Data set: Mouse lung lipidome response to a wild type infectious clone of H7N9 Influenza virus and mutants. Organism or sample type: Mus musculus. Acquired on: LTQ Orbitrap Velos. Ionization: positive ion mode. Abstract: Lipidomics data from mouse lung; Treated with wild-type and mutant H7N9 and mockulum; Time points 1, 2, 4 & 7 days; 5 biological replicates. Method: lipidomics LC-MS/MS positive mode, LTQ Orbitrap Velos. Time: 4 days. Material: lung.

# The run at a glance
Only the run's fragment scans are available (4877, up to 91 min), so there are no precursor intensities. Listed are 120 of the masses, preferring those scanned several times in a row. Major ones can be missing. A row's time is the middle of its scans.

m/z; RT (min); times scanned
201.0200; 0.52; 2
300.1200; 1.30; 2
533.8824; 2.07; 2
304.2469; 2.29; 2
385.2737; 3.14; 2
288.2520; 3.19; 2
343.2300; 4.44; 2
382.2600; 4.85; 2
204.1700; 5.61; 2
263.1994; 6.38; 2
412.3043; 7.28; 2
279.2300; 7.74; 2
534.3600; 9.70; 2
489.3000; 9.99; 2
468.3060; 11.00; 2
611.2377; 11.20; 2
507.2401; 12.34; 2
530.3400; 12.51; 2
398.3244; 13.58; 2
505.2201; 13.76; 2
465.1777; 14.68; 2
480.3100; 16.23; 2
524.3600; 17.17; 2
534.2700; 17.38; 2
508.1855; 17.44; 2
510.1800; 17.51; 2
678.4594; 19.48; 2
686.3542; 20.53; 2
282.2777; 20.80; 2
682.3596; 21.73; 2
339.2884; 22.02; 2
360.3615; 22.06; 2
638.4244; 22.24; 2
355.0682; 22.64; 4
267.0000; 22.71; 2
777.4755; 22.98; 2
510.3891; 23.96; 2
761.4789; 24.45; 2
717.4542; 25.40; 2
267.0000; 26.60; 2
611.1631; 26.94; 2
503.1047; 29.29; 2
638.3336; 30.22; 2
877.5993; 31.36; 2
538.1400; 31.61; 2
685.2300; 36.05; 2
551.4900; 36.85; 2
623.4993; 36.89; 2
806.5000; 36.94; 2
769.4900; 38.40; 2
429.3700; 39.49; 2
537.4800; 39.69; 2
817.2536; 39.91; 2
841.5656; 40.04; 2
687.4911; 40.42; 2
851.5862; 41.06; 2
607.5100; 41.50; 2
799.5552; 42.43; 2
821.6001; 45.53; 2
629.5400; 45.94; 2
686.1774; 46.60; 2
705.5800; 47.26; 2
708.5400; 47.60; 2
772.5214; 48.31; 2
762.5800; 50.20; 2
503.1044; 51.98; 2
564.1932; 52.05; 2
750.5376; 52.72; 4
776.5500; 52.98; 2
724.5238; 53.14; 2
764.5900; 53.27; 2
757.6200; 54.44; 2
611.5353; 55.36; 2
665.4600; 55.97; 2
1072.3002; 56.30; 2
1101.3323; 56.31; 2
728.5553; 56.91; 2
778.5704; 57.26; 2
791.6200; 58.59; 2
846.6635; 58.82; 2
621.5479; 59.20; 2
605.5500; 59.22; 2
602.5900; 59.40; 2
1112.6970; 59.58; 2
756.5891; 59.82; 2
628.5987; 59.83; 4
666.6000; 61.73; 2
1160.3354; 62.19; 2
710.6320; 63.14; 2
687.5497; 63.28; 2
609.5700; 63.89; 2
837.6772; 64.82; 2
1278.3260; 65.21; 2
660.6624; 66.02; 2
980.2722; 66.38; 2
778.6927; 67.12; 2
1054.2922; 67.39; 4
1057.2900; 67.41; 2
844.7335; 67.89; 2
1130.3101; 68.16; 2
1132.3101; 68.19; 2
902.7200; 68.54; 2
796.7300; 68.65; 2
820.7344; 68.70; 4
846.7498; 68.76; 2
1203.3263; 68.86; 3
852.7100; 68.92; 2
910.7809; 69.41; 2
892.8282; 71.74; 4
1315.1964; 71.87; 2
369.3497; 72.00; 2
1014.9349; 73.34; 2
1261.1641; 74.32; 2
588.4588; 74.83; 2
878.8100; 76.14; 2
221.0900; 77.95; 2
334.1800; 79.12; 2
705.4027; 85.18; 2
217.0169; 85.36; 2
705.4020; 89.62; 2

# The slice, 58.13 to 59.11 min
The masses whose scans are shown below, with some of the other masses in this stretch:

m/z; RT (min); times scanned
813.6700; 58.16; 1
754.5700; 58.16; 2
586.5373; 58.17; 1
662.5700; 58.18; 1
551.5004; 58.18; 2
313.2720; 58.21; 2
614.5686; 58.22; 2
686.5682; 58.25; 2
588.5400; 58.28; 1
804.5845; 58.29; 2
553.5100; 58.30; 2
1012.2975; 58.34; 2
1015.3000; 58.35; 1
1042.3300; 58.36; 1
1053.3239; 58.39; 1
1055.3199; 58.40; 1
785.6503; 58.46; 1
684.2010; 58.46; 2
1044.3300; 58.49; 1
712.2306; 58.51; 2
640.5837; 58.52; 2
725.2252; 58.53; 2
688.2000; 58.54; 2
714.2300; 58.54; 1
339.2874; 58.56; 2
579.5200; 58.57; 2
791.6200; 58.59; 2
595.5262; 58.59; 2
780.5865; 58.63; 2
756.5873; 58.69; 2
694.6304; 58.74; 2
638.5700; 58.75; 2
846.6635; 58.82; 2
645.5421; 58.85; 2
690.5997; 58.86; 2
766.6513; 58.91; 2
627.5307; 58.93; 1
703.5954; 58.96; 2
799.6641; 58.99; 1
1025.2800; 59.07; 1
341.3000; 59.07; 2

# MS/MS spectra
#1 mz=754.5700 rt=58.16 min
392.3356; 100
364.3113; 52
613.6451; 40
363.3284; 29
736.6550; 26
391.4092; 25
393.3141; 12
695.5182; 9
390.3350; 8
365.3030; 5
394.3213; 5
Best ion formula, uncertain: C43H81NO7P+.

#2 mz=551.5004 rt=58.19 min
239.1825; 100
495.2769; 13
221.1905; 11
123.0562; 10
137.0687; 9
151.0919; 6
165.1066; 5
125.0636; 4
Ion formula C35H67O4+; adduct and structure open. This scan alone may not settle the call. Much of the strong signal is not assigned to this ion.

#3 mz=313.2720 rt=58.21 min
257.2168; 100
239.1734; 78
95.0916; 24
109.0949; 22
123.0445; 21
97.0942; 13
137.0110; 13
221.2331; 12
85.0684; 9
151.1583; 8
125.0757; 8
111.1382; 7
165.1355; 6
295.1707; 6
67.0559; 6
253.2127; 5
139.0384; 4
Best ion formula, uncertain: C19H37O3+. This scan alone may not settle the call. Much of the strong signal is not assigned to this ion.

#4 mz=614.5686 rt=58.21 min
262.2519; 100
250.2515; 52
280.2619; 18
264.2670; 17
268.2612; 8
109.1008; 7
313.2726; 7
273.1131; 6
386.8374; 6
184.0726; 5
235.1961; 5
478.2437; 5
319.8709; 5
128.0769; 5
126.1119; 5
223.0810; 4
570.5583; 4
Best ion formula, uncertain: C37H76NO5+. This scan alone may not settle the call.
Assigned peaks: m/z 313.2726 C19H37O3+; m/z 280.2619 C18H34NO+; m/z 264.2670 C18H34N+; m/z 262.2519 C18H32N+; m/z 250.2515 C17H32N+; m/z 109.1008 C8H13+

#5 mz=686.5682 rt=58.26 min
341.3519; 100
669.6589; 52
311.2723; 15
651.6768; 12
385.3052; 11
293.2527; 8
Ion formula C43H76NO5+; adduct and structure open. This scan alone may not settle the call. Much of the strong signal is not assigned to this ion.

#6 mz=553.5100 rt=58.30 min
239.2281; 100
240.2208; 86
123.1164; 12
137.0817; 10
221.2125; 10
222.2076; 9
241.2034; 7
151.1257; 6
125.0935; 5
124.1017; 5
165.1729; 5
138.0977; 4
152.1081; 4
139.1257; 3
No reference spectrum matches. No formula scored well. Low-mass fragments fit 137.0817 C6H9N4+, 123.1164 C9H15+.

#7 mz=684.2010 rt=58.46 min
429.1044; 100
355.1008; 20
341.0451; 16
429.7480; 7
Reads as siloxane background ion. This scan alone may not settle the call.

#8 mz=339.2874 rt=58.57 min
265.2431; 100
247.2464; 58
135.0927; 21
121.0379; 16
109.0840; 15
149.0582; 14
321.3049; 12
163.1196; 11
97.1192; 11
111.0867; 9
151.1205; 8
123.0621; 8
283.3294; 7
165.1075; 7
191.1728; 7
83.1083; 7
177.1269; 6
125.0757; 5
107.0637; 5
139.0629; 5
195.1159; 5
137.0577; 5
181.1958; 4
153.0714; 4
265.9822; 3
Ion formula C21H39O3+; adduct and structure open. This scan alone may not settle the call. Much of the strong signal is not assigned to this ion.

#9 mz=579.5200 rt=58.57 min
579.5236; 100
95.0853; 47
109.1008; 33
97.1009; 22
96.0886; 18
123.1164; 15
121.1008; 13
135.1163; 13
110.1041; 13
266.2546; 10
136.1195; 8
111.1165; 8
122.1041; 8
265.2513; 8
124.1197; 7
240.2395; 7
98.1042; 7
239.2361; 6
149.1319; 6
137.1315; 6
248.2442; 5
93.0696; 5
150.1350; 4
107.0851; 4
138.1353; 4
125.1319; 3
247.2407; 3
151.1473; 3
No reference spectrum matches. No formula scored well. Low-mass fragments fit 151.1473 C11H19+, 149.1319 C11H17+, 137.1315 C10H17+, 135.1163 C10H15+, 125.1319 C9H17+, 123.1164 C9H15+, 121.1008 C9H13+, 111.1165 C8H15+, 109.1008 C8H13+, 107.0851 C8H11+, 97.1009 C7H13+, 95.0853 C7H11+, 93.0696 C7H9+.

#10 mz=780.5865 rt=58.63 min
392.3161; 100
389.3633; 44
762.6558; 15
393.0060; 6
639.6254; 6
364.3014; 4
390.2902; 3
Best ion formula, uncertain: C45H83NO7P+.

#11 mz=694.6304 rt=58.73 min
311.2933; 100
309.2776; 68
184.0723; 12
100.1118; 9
Best ion formula, uncertain: C43H84NO5+.
Assigned peaks: m/z 311.2933 C20H39O2+; m/z 309.2776 C20H37O2+; m/z 100.1118 C6H14N+
Chance of each structure for C43H84NO5 [M]+: CCCCCCCCC=CCCCCCCCC(=O)OCC[N+](C)(CCO)CCOC(=O)CCCCCCCCCCCCCCCCC 0.48; other 0.52

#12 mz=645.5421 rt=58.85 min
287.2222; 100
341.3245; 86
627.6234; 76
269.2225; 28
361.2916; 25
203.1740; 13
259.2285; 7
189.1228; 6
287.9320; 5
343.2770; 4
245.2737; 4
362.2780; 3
Best ion formula, uncertain: C41H73O5+. This scan alone may not settle the call.

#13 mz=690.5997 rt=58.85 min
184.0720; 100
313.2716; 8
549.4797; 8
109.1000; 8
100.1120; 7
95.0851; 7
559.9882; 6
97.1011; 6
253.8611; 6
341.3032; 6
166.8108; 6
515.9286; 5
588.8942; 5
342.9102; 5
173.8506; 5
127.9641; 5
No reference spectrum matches. No formula scored well. Low-mass fragments fit 100.1120 C6H14N+, 97.1011 C7H13+, 95.0851 C7H11+.

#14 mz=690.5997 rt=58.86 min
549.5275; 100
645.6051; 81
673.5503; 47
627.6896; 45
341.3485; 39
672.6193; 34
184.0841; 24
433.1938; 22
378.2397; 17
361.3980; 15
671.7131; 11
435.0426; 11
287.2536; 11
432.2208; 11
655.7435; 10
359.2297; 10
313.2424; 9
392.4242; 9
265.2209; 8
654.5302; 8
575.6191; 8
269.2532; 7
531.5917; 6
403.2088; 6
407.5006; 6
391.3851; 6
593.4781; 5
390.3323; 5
Best ion formula, uncertain: C43H80NO5+.

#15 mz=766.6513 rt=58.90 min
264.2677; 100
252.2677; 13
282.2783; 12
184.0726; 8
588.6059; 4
Likely formula C46H89NO8 ([M+H-H2O]+, ion C46H88NO7+). Class: Sphingolipids.
Assigned peaks: m/z 588.6059 C40H78NO+ (C6H10O6 lost); m/z 282.2783 C18H36NO+; m/z 264.2677 C18H34N+; m/z 252.2677 C17H34N+

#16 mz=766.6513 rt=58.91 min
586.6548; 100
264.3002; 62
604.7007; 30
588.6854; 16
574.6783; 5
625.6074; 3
Ion formula C46H88NO7+; adduct and structure open. This scan alone may not settle the call. Much of the strong signal is not assigned to this ion.

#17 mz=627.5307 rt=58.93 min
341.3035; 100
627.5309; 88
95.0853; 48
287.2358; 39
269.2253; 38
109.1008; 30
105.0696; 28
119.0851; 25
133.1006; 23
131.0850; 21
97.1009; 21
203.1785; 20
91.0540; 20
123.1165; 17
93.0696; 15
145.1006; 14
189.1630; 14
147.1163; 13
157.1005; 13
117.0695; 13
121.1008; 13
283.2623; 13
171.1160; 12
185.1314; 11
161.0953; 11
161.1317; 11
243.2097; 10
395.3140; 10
Best ion formula, uncertain: C41H71O4+.
Assigned peaks: m/z 627.5309 C41H71O4+ (precursor); m/z 395.3140 C24H43O4+; m/z 341.3035 C21H41O3+; m/z 287.2358 C20H31O+; m/z 283.2623 C18H35O2+; m/z 269.2253 C20H29+; m/z 243.2097 C18H27+; m/z 203.1785 C15H23+; m/z 189.1630 C14H21+; m/z 185.1314 C14H17+; m/z 171.1160 C13H15+; m/z 161.1317 C12H17+; m/z 161.0953 C11H13O+; m/z 157.1005 C12H13+; m/z 147.1163 C11H15+; m/z 145.1006 C11H13+; m/z 133.1006 C10H13+; m/z 131.0850 C10H11+; m/z 123.1165 C9H15+; m/z 121.1008 C9H13+; m/z 119.0851 C9H11+; m/z 117.0695 C9H9+; m/z 109.1008 C8H13+; m/z 105.0696 C8H9+; m/z 97.1009 C7H13+; m/z 95.0853 C7H11+; m/z 93.0696 C7H9+; m/z 91.0540 C7H7+

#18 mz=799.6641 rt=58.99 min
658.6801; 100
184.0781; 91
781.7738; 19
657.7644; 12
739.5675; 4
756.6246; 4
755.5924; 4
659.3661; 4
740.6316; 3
Ion formula C46H92N2O6P+; adduct and structure open. This scan alone may not settle the call. Much of the strong signal is not assigned to this ion.

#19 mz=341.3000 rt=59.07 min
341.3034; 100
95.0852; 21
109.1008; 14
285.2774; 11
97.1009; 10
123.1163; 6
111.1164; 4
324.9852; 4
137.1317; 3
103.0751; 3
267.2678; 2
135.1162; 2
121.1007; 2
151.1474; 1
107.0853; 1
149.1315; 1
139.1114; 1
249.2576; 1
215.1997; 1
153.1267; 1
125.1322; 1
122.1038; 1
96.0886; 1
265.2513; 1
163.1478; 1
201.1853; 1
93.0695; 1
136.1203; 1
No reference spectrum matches. No formula scored well. Low-mass fragments fit 137.1317 C10H17+, 135.1162 C10H15+, 123.1163 C9H15+, 121.1007 C9H13+, 111.1164 C8H15+, 109.1008 C8H13+, 107.0853 C8H11+, 103.0751 C5H11O2+, 97.1009 C7H13+, 95.0852 C7H11+.

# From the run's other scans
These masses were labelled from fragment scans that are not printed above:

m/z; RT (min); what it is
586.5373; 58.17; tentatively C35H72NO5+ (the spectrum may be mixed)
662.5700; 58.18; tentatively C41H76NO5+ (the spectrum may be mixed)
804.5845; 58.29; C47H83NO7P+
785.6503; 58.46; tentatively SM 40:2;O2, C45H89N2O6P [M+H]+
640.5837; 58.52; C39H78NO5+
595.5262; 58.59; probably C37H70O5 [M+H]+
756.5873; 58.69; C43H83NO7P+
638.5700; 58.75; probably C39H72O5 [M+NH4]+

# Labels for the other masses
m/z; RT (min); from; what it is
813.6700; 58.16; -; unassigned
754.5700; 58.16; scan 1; tentatively C43H81NO7P+
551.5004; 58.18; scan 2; probably C35H67O4+ (the spectrum may be mixed)
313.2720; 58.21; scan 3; tentatively C19H37O3+ (the spectrum may be mixed)
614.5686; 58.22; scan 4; tentatively C37H76NO5+
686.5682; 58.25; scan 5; probably C43H76NO5+ (the spectrum may be mixed)
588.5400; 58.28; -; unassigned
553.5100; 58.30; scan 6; unassigned
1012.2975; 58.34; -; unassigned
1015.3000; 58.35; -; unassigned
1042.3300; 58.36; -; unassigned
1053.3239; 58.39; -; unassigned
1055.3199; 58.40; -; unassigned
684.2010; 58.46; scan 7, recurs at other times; probably a siloxane background ion (perhaps background, or a peak's tail)
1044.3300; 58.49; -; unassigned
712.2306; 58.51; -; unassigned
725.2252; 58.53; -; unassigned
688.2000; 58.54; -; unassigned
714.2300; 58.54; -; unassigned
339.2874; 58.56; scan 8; probably C21H39O3+ (the spectrum may be mixed)
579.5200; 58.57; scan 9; unassigned
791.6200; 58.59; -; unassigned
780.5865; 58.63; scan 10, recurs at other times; tentatively C45H83NO7P+ (perhaps background, or a peak's tail)
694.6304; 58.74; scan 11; tentatively C43H84NO5+
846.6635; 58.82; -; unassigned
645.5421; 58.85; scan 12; tentatively C41H73O5+
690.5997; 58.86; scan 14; tentatively C43H80NO5+
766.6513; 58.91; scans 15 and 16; probably C46H89NO8 [M+H-H2O]+
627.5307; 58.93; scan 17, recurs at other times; tentatively C41H71O4+ (perhaps background, or a peak's tail)
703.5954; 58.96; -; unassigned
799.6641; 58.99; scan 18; probably C46H92N2O6P+ (the spectrum may be mixed)
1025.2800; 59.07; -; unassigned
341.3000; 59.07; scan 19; unassigned